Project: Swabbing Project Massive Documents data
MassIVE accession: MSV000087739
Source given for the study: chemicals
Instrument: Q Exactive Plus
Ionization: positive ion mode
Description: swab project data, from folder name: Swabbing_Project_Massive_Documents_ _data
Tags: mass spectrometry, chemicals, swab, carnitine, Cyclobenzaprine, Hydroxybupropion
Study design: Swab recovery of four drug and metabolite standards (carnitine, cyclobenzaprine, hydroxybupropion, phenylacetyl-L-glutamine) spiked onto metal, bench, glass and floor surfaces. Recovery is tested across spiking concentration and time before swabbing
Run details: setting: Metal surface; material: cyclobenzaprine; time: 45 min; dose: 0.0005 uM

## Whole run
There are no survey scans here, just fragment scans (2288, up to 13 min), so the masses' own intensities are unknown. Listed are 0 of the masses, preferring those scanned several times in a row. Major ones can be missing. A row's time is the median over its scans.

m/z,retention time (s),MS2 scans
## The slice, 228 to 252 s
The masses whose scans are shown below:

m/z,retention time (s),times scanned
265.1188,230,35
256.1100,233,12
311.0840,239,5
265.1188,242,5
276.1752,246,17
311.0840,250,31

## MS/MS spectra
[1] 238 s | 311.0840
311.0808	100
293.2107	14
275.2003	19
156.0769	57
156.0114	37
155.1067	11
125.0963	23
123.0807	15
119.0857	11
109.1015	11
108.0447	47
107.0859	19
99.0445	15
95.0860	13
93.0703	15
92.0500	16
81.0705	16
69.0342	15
[M+H]+ of C12H14N4O4S; a weak lead is Sulfadimethoxine, COc1cc(NS(=O)(=O)c2ccc(N)cc2)nc(OC)n1 or something close to it. Estimated probability 0.66.
Fragment ions:
m/z 311.0808 C12H15N4O4S+ precursor
m/z 156.0769 C6H10N3O2+ loss of C6H5NO2S
m/z 156.0114 C6H6NO2S+ loss of C6H9N3O2
m/z 155.1067 C9H15O2+ loss of C3N4O2S
m/z 125.0963 C8H13O+ loss of C4H2N4O3S
m/z 123.0807 C8H11O+ loss of C4H4N4O3S
m/z 119.0857 C9H11+ loss of C3H4N4O4S
m/z 109.1015 C8H13+
m/z 108.0447 C6H6NO+
m/z 107.0859 C8H11+
m/z 99.0445 C5H7O2+
m/z 95.0860 C7H11+
m/z 93.0703 C7H9+
m/z 92.0500 C6H6N+
m/z 81.0705 C6H9+
m/z 69.0342 C4H5O+
Structure candidates for C12H14N4O4S [M+H]+, most likely first:
Sulfadimethoxine, COc1cc(NS(=O)(=O)c2ccc(N)cc2)nc(OC)n1: 45%
Sulfadoxine, COc1ncnc(NS(=O)(=O)c2ccc(N)cc2)c1OC: 9%
other: 46%

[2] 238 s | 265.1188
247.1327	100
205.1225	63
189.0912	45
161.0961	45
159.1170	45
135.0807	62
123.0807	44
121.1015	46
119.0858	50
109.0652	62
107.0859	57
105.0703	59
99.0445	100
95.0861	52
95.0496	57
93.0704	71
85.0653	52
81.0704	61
Composition C13H17N2O4+; not identified further. Estimated probability 0.98. Likely class: Carboxylic acids and derivatives. A better scan would help confirm this.
Fragment ions:
m/z 189.0912 C12H13O2+ loss of CH4N2O2
m/z 161.0961 C11H13O+ loss of C2H4N2O3
m/z 159.1170 C12H15+ loss of CH2N2O4
m/z 135.0807 C9H11O+ loss of C4H6N2O3
m/z 123.0807 C8H11O+ loss of C5H6N2O3
m/z 121.1015 C9H13+ loss of C4H4N2O4
m/z 119.0858 C9H11+ loss of C4H6N2O4
m/z 109.0652 C7H9O+ loss of C6H8N2O3
m/z 107.0859 C8H11+ loss of C5H6N2O4
m/z 105.0703 C8H9+ loss of C5H8N2O4
m/z 99.0445 C5H7O2+ loss of C8H10N2O2
m/z 95.0861 C7H11+ loss of C6H6N2O4
m/z 95.0496 C6H7O+ loss of C7H10N2O3
m/z 93.0704 C7H9+ loss of C6H8N2O4
m/z 85.0653 C5H9O+ loss of C8H8N2O3
m/z 81.0704 C6H9+ loss of C7H8N2O4

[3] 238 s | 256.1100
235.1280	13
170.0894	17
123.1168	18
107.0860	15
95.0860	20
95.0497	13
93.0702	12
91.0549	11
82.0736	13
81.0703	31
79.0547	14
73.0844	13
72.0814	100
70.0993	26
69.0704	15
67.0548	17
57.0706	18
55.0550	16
Ion formula probably C13H19ClNO2+. The call may need more than this one scan. Estimated probability 0.63.
Fragment ions:
m/z 123.1168 C9H15+ loss of C4H4ClNO2
m/z 107.0860 C8H11+ loss of C5H8ClNO2
m/z 95.0860 C7H11+ loss of C6H8ClNO2
m/z 95.0497 C6H7O+ loss of C7H12ClNO
m/z 93.0702 C7H9+ loss of C6H10ClNO2
m/z 91.0549 C7H7+ loss of C6H12ClNO2
m/z 81.0703 C6H9+ loss of C7H10ClNO2
m/z 79.0547 C6H7+ loss of C7H12ClNO2
m/z 72.0814 C4H10N+ loss of C9H9ClO2
m/z 69.0704 C5H9+ loss of C8H10ClNO2
m/z 67.0548 C5H7+ loss of C8H12ClNO2
m/z 57.0706 C4H9+ loss of C9H10ClNO2
m/z 55.0550 C4H7+
Structure candidates for C13H18ClNO2 [M+H]+, most likely first:
Radafaxine, CC1NC(C)(C)COC1(O)c1cccc(Cl)c1: 14%
hydroxybupropion, CC(NC(C)(C)CO)C(=O)c1cccc(Cl)c1: 3%
other: 83%

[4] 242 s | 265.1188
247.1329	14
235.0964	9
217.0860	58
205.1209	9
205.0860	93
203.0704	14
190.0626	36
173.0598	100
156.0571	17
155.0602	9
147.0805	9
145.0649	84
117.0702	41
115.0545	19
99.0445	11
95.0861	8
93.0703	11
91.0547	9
Likely formula C13H16N2O4 ([M+H]+, ion C13H17N2O4+). Estimated probability 0.74.
Fragment ions:
m/z 205.0860 C12H13O3+ loss of CH4N2O
m/z 203.0704 C12H11O3+ loss of CH6N2O
m/z 190.0626 C11H10O3+•
m/z 173.0598 C11H9O2+ loss of C2H8N2O2
m/z 156.0571 C11H8O+•
m/z 155.0602 C10H7N2+
m/z 147.0805 C10H11O+ loss of C3H6N2O3
m/z 145.0649 C10H9O+ loss of C3H8N2O3
m/z 117.0702 C9H9+ loss of C4H8N2O4
m/z 115.0545 C9H7+ loss of C4H10N2O4
m/z 99.0445 C5H7O2+ loss of C8H10N2O2
m/z 95.0861 C7H11+ loss of C6H6N2O4
m/z 93.0703 C7H9+ loss of C6H8N2O4
m/z 91.0547 C7H7+ loss of C6H10N2O4

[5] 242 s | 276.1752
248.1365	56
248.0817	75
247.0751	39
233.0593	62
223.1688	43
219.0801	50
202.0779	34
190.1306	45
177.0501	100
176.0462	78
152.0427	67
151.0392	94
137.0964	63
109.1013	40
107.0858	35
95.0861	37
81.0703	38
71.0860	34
Ion formula probably C20H22N+. A better scan would help confirm this.

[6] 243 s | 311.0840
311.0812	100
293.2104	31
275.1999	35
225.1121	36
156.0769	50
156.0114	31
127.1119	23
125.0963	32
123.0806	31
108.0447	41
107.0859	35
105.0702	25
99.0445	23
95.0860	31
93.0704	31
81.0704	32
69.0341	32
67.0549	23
Likely Sulfadimethoxine, COc1cc(NS(=O)(=O)c2ccc(N)cc2)nc(OC)n1 or a close isomer (C12H14N4O4S, [M+H]+). A better scan would help confirm this. Estimated probability 0.78.
Fragment ions:
m/z 311.0812 C12H15N4O4S+ precursor
m/z 225.1121 C10H15N3O3+•
m/z 156.0769 C6H10N3O2+ loss of C6H5NO2S
m/z 156.0114 C6H6NO2S+ loss of C6H9N3O2
m/z 125.0963 C8H13O+ loss of C4H2N4O3S
m/z 123.0806 C8H11O+ loss of C4H4N4O3S
m/z 108.0447 C6H6NO+
m/z 107.0859 C8H11+
m/z 105.0702 C8H9+
m/z 99.0445 C5H7O2+
m/z 95.0860 C7H11+
m/z 93.0704 C7H9+
m/z 81.0704 C6H9+
m/z 69.0341 C4H5O+
m/z 67.0549 C5H7+
Structure candidates for C12H14N4O4S [M+H]+, most likely first:
Sulfadimethoxine, COc1cc(NS(=O)(=O)c2ccc(N)cc2)nc(OC)n1: 35%
Sulfadoxine, COc1ncnc(NS(=O)(=O)c2ccc(N)cc2)c1OC: 7%
sulphamoprine, COc1cc(OC)nc(NS(=O)(=O)c2ccc(N)cc2)n1: 5%
other: 53%

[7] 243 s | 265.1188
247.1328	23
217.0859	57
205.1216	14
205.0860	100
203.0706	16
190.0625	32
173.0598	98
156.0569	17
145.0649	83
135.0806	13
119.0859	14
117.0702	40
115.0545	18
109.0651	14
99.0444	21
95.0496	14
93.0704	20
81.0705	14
Ion formula probably C13H17N2O4+. Estimated probability 0.60.
Fragment ions:
m/z 205.0860 C12H13O3+ loss of CH4N2O
m/z 203.0706 C12H11O3+ loss of CH6N2O
m/z 190.0625 C11H10O3+•
m/z 173.0598 C11H9O2+ loss of C2H8N2O2
m/z 156.0569 C11H8O+•
m/z 145.0649 C10H9O+ loss of C3H8N2O3
m/z 135.0806 C9H11O+ loss of C4H6N2O3
m/z 119.0859 C9H11+ loss of C4H6N2O4
m/z 117.0702 C9H9+ loss of C4H8N2O4
m/z 115.0545 C9H7+ loss of C4H10N2O4
m/z 109.0651 C7H9O+ loss of C6H8N2O3
m/z 99.0444 C5H7O2+ loss of C8H10N2O2
m/z 95.0496 C6H7O+ loss of C7H10N2O3
m/z 93.0704 C7H9+ loss of C6H8N2O4
m/z 81.0705 C6H9+ loss of C7H8N2O4

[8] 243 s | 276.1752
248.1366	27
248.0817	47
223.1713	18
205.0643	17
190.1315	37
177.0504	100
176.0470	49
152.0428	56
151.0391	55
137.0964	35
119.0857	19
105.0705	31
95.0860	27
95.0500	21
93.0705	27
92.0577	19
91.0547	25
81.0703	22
Ion formula probably C20H22N+. A better scan would help confirm this.

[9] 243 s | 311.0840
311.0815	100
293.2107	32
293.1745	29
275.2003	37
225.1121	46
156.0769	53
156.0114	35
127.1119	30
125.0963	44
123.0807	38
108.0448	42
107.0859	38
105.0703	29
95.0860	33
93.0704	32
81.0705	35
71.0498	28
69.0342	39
Likely Sulfadimethoxine, COc1cc(NS(=O)(=O)c2ccc(N)cc2)nc(OC)n1 or a close isomer (C12H14N4O4S, [M+H]+). A better scan would help confirm this. Estimated probability 0.83.
Fragment ions:
m/z 311.0815 C12H15N4O4S+ precursor
m/z 225.1121 C10H15N3O3+•
m/z 156.0769 C6H10N3O2+ loss of C6H5NO2S
m/z 156.0114 C6H6NO2S+ loss of C6H9N3O2
m/z 125.0963 C8H13O+ loss of C4H2N4O3S
m/z 123.0807 C8H11O+ loss of C4H4N4O3S
m/z 108.0448 C6H6NO+
m/z 107.0859 C8H11+
m/z 105.0703 C8H9+
m/z 95.0860 C7H11+
m/z 93.0704 C7H9+
m/z 81.0705 C6H9+
m/z 71.0498 C4H7O+
m/z 69.0342 C4H5O+
Structure candidates for C12H14N4O4S [M+H]+, most likely first:
Sulfadimethoxine, COc1cc(NS(=O)(=O)c2ccc(N)cc2)nc(OC)n1: 35%
Sulfadoxine, COc1ncnc(NS(=O)(=O)c2ccc(N)cc2)c1OC: 7%
sulphamoprine, COc1cc(OC)nc(NS(=O)(=O)c2ccc(N)cc2)n1: 5%
other: 53%

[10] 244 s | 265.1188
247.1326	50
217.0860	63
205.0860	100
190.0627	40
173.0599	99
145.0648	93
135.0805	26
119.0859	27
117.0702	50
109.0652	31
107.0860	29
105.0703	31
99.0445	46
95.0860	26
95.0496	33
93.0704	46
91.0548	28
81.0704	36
Ion formula probably C13H17N2O4+. Estimated probability 0.60.
Fragment ions:
m/z 205.0860 C12H13O3+ loss of CH4N2O
m/z 190.0627 C11H10O3+•
m/z 173.0599 C11H9O2+ loss of C2H8N2O2
m/z 145.0648 C10H9O+ loss of C3H8N2O3
m/z 135.0805 C9H11O+ loss of C4H6N2O3
m/z 119.0859 C9H11+ loss of C4H6N2O4
m/z 117.0702 C9H9+ loss of C4H8N2O4
m/z 109.0652 C7H9O+ loss of C6H8N2O3
m/z 107.0860 C8H11+ loss of C5H6N2O4
m/z 105.0703 C8H9+ loss of C5H8N2O4
m/z 99.0445 C5H7O2+ loss of C8H10N2O2
m/z 95.0860 C7H11+ loss of C6H6N2O4
m/z 95.0496 C6H7O+ loss of C7H10N2O3
m/z 93.0704 C7H9+ loss of C6H8N2O4
m/z 91.0548 C7H7+ loss of C6H10N2O4
m/z 81.0704 C6H9+ loss of C7H8N2O4

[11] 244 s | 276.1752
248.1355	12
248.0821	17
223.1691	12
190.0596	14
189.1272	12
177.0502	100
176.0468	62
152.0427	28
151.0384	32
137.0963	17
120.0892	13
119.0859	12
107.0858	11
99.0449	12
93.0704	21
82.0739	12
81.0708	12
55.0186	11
Ion formula probably C20H22N+. A better scan would help confirm this.

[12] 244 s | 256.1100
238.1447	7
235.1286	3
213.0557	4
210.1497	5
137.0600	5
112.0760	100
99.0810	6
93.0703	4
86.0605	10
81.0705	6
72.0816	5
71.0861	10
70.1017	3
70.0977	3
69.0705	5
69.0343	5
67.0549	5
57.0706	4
Small ions: 99.0810 C6H11O+, 86.0605 C4H8NO+, 81.0705 C6H9+, 71.0861 C5H11+, 69.0343 C4H5O+. Candidate ion formulas, none certain: C13H19ClNO2+ 0.36.

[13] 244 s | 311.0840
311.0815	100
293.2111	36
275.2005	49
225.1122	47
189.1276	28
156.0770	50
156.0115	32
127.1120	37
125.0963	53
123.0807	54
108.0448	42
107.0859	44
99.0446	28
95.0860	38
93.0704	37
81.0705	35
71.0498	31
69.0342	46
Likely Sulfadimethoxine, COc1cc(NS(=O)(=O)c2ccc(N)cc2)nc(OC)n1 or a close isomer (C12H14N4O4S, [M+H]+). A better scan would help confirm this. Estimated probability 0.82.
Fragment ions:
m/z 311.0815 C12H15N4O4S+ precursor
m/z 225.1122 C10H15N3O3+•
m/z 189.1276 C11H15N3+•
m/z 156.0770 C6H10N3O2+ loss of C6H5NO2S
m/z 156.0115 C6H6NO2S+ loss of C6H9N3O2
m/z 125.0963 C8H13O+ loss of C4H2N4O3S
m/z 123.0807 C8H11O+ loss of C4H4N4O3S
m/z 108.0448 C6H6NO+
m/z 107.0859 C8H11+
m/z 99.0446 C5H7O2+
m/z 95.0860 C7H11+
m/z 93.0704 C7H9+
m/z 81.0705 C6H9+
m/z 71.0498 C4H7O+
m/z 69.0342 C4H5O+
Structure candidates for C12H14N4O4S [M+H]+, most likely first:
Sulfadimethoxine, COc1cc(NS(=O)(=O)c2ccc(N)cc2)nc(OC)n1: 35%
Sulfadoxine, COc1ncnc(NS(=O)(=O)c2ccc(N)cc2)c1OC: 7%
sulphamoprine, COc1cc(OC)nc(NS(=O)(=O)c2ccc(N)cc2)n1: 5%
other: 53%

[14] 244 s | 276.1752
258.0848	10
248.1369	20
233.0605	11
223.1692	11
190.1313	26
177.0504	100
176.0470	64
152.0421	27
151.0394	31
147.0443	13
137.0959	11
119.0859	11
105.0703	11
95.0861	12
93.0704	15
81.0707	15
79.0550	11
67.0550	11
Ion formula probably C20H22N+. A better scan would help confirm this.

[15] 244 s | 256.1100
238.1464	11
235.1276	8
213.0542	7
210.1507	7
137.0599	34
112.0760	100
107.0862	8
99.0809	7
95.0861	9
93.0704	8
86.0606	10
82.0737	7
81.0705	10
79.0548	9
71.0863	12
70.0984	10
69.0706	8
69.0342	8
Small ions: 107.0862 C8H11+, 95.0861 C7H11+, 93.0704 C7H9+, 86.0606 C4H8NO+, 81.0705 C6H9+, 79.0548 C6H7+, 71.0863 C5H11+, 69.0706 C5H9+, 69.0342 C4H5O+. Candidate ion formulas, none certain: C13H19ClNO2+ 0.15; C14H14N3O2+ 0.14.

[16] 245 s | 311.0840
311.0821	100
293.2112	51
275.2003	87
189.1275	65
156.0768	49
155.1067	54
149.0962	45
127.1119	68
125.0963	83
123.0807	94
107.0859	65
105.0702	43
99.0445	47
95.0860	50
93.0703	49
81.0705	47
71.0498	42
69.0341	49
Likely Sulfadimethoxine, COc1cc(NS(=O)(=O)c2ccc(N)cc2)nc(OC)n1 or a close isomer (C12H14N4O4S, [M+H]+). A better scan would help confirm this. Estimated probability 0.80.
Fragment ions:
m/z 311.0821 C12H15N4O4S+ precursor
m/z 189.1275 C11H15N3+•
m/z 156.0768 C6H10N3O2+ loss of C6H5NO2S
m/z 155.1067 C9H15O2+ loss of C3N4O2S
m/z 149.0962 C10H13O+ loss of C2H2N4O3S
m/z 125.0963 C8H13O+ loss of C4H2N4O3S
m/z 123.0807 C8H11O+ loss of C4H4N4O3S
m/z 107.0859 C8H11+
m/z 105.0702 C8H9+
m/z 99.0445 C5H7O2+
m/z 95.0860 C7H11+
m/z 93.0703 C7H9+
m/z 81.0705 C6H9+
m/z 71.0498 C4H7O+
m/z 69.0341 C4H5O+
Structure candidates for C12H14N4O4S [M+H]+, most likely first:
Sulfadimethoxine, COc1cc(NS(=O)(=O)c2ccc(N)cc2)nc(OC)n1: 35%
Sulfadoxine, COc1ncnc(NS(=O)(=O)c2ccc(N)cc2)c1OC: 7%
sulphamoprine, COc1cc(OC)nc(NS(=O)(=O)c2ccc(N)cc2)n1: 5%
other: 53%

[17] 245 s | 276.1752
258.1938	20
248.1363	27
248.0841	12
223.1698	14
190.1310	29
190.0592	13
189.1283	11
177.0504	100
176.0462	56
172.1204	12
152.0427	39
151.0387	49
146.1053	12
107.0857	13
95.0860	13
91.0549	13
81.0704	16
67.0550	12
Ion formula probably C20H22N+. A better scan would help confirm this.

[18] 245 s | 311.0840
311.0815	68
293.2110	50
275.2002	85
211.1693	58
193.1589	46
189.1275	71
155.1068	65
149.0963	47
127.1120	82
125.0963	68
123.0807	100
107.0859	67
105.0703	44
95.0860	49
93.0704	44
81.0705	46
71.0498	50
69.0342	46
Likely Sulfadimethoxine, COc1cc(NS(=O)(=O)c2ccc(N)cc2)nc(OC)n1 or a close isomer (C12H14N4O4S, [M+H]+). A better scan would help confirm this. Estimated probability 0.74.
Fragment ions:
m/z 311.0815 C12H15N4O4S+ precursor
m/z 189.1275 C11H15N3+•
m/z 155.1068 C9H15O2+ loss of C3N4O2S
m/z 149.0963 C10H13O+ loss of C2H2N4O3S
m/z 125.0963 C8H13O+ loss of C4H2N4O3S
m/z 123.0807 C8H11O+ loss of C4H4N4O3S
m/z 107.0859 C8H11+
m/z 105.0703 C8H9+
m/z 95.0860 C7H11+
m/z 93.0704 C7H9+
m/z 81.0705 C6H9+
m/z 71.0498 C4H7O+
m/z 69.0342 C4H5O+
Structure candidates for C12H14N4O4S [M+H]+, most likely first:
Sulfadimethoxine, COc1cc(NS(=O)(=O)c2ccc(N)cc2)nc(OC)n1: 31%
Sulfadoxine, COc1ncnc(NS(=O)(=O)c2ccc(N)cc2)c1OC: 6%
sulphamoprine, COc1cc(OC)nc(NS(=O)(=O)c2ccc(N)cc2)n1: 5%
other: 58%

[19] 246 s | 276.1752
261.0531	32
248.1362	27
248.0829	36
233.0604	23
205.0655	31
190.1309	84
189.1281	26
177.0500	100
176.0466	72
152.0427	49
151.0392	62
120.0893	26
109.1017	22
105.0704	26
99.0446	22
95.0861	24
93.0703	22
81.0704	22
Ion formula probably C20H22N+. A better scan would help confirm this.

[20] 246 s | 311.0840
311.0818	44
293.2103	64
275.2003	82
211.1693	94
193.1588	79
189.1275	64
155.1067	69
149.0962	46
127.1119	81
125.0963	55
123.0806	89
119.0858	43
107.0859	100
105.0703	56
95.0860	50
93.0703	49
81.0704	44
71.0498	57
Likely Sulfadimethoxine, COc1cc(NS(=O)(=O)c2ccc(N)cc2)nc(OC)n1 or a close isomer (C12H14N4O4S, [M+H]+). A better scan would help confirm this. Estimated probability 0.73.
Fragment ions:
m/z 311.0818 C12H15N4O4S+ precursor
m/z 189.1275 C11H15N3+•
m/z 155.1067 C9H15O2+ loss of C3N4O2S
m/z 149.0962 C10H13O+ loss of C2H2N4O3S
m/z 125.0963 C8H13O+ loss of C4H2N4O3S
m/z 123.0806 C8H11O+ loss of C4H4N4O3S
m/z 119.0858 C9H11+ loss of C3H4N4O4S
m/z 107.0859 C8H11+
m/z 105.0703 C8H9+
m/z 95.0860 C7H11+
m/z 93.0703 C7H9+
m/z 81.0704 C6H9+
m/z 71.0498 C4H7O+
Structure candidates for C12H14N4O4S [M+H]+, most likely first:
Sulfadimethoxine, COc1cc(NS(=O)(=O)c2ccc(N)cc2)nc(OC)n1: 31%
Sulfadoxine, COc1ncnc(NS(=O)(=O)c2ccc(N)cc2)c1OC: 6%
sulphamoprine, COc1cc(OC)nc(NS(=O)(=O)c2ccc(N)cc2)n1: 5%
other: 58%

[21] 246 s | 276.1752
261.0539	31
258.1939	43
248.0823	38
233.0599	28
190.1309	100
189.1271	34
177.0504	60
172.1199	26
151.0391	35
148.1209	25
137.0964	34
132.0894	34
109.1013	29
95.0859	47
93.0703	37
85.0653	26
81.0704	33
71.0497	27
Ion formula probably C20H22N+. A better scan would help confirm this.

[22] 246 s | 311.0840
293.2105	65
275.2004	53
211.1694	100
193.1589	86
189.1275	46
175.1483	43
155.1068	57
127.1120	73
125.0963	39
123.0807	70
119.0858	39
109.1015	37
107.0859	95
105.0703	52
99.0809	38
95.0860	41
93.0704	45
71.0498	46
Ion formula probably C12H15N4O4S+. A better scan would help confirm this. Estimated probability 0.86.
Fragment ions:
m/z 189.1275 C11H15N3+•
m/z 155.1068 C9H15O2+ loss of C3N4O2S
m/z 125.0963 C8H13O+ loss of C4H2N4O3S
m/z 123.0807 C8H11O+ loss of C4H4N4O3S
m/z 119.0858 C9H11+ loss of C3H4N4O4S
m/z 109.1015 C8H13+
m/z 107.0859 C8H11+
m/z 105.0703 C8H9+
m/z 99.0809 C6H11O+
m/z 95.0860 C7H11+
m/z 93.0704 C7H9+
m/z 71.0498 C4H7O+

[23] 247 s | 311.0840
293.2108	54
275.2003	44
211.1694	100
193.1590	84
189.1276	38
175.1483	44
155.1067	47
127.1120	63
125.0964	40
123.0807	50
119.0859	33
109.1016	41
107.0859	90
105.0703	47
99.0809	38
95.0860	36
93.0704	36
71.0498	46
Ion formula probably C12H15N4O4S+. A better scan would help confirm this. Estimated probability 0.85.
Fragment ions:
m/z 189.1276 C11H15N3+•
m/z 155.1067 C9H15O2+ loss of C3N4O2S
m/z 125.0964 C8H13O+ loss of C4H2N4O3S
m/z 123.0807 C8H11O+ loss of C4H4N4O3S
m/z 119.0859 C9H11+ loss of C3H4N4O4S
m/z 109.1016 C8H13+
m/z 107.0859 C8H11+
m/z 105.0703 C8H9+
m/z 99.0809 C6H11O+
m/z 95.0860 C7H11+
m/z 93.0704 C7H9+
m/z 71.0498 C4H7O+

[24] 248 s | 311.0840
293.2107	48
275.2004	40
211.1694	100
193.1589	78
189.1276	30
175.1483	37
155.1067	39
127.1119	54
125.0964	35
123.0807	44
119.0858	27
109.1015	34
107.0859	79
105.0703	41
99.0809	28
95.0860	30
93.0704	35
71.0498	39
Ion formula probably C12H15N4O4S+. A better scan would help confirm this. Estimated probability 0.89.
Fragment ions:
m/z 189.1276 C11H15N3+•
m/z 155.1067 C9H15O2+ loss of C3N4O2S
m/z 125.0964 C8H13O+ loss of C4H2N4O3S
m/z 123.0807 C8H11O+ loss of C4H4N4O3S
m/z 119.0858 C9H11+ loss of C3H4N4O4S
m/z 109.1015 C8H13+
m/z 107.0859 C8H11+
m/z 105.0703 C8H9+
m/z 99.0809 C6H11O+
m/z 95.0860 C7H11+
m/z 93.0704 C7H9+
m/z 71.0498 C4H7O+

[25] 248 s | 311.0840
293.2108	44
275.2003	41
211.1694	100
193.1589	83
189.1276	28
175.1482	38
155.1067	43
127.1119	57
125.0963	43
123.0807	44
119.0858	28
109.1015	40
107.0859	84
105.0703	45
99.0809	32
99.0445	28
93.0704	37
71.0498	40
Ion formula probably C12H15N4O4S+. A better scan would help confirm this. Estimated probability 0.89.
Fragment ions:
m/z 189.1276 C11H15N3+•
m/z 155.1067 C9H15O2+ loss of C3N4O2S
m/z 125.0963 C8H13O+ loss of C4H2N4O3S
m/z 123.0807 C8H11O+ loss of C4H4N4O3S
m/z 119.0858 C9H11+ loss of C3H4N4O4S
m/z 109.1015 C8H13+
m/z 107.0859 C8H11+
m/z 105.0703 C8H9+
m/z 99.0809 C6H11O+
m/z 99.0445 C5H7O2+
m/z 93.0704 C7H9+
m/z 71.0498 C4H7O+

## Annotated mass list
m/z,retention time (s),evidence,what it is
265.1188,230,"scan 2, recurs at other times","probably C13H17N2O4+ (perhaps background, or a peak's tail)"
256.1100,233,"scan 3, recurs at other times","tentatively C13H19ClNO2+ (perhaps background, or a peak's tail)"
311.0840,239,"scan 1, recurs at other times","tentatively Sulfadimethoxine or an isomer, C12H14N4O4S [M+H]+, often an added standard (perhaps background, or a peak's tail)"
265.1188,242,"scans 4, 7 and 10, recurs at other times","probably C13H16N2O4 [M+H]+ (perhaps background, or a peak's tail)"
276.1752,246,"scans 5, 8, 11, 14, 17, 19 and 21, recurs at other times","tentatively C20H22N+ (perhaps background, or a peak's tail)"
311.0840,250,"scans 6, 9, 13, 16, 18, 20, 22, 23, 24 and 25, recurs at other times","likely Sulfadimethoxine or an isomer, C12H14N4O4S [M+H]+, often an added standard (perhaps background, or a peak's tail)"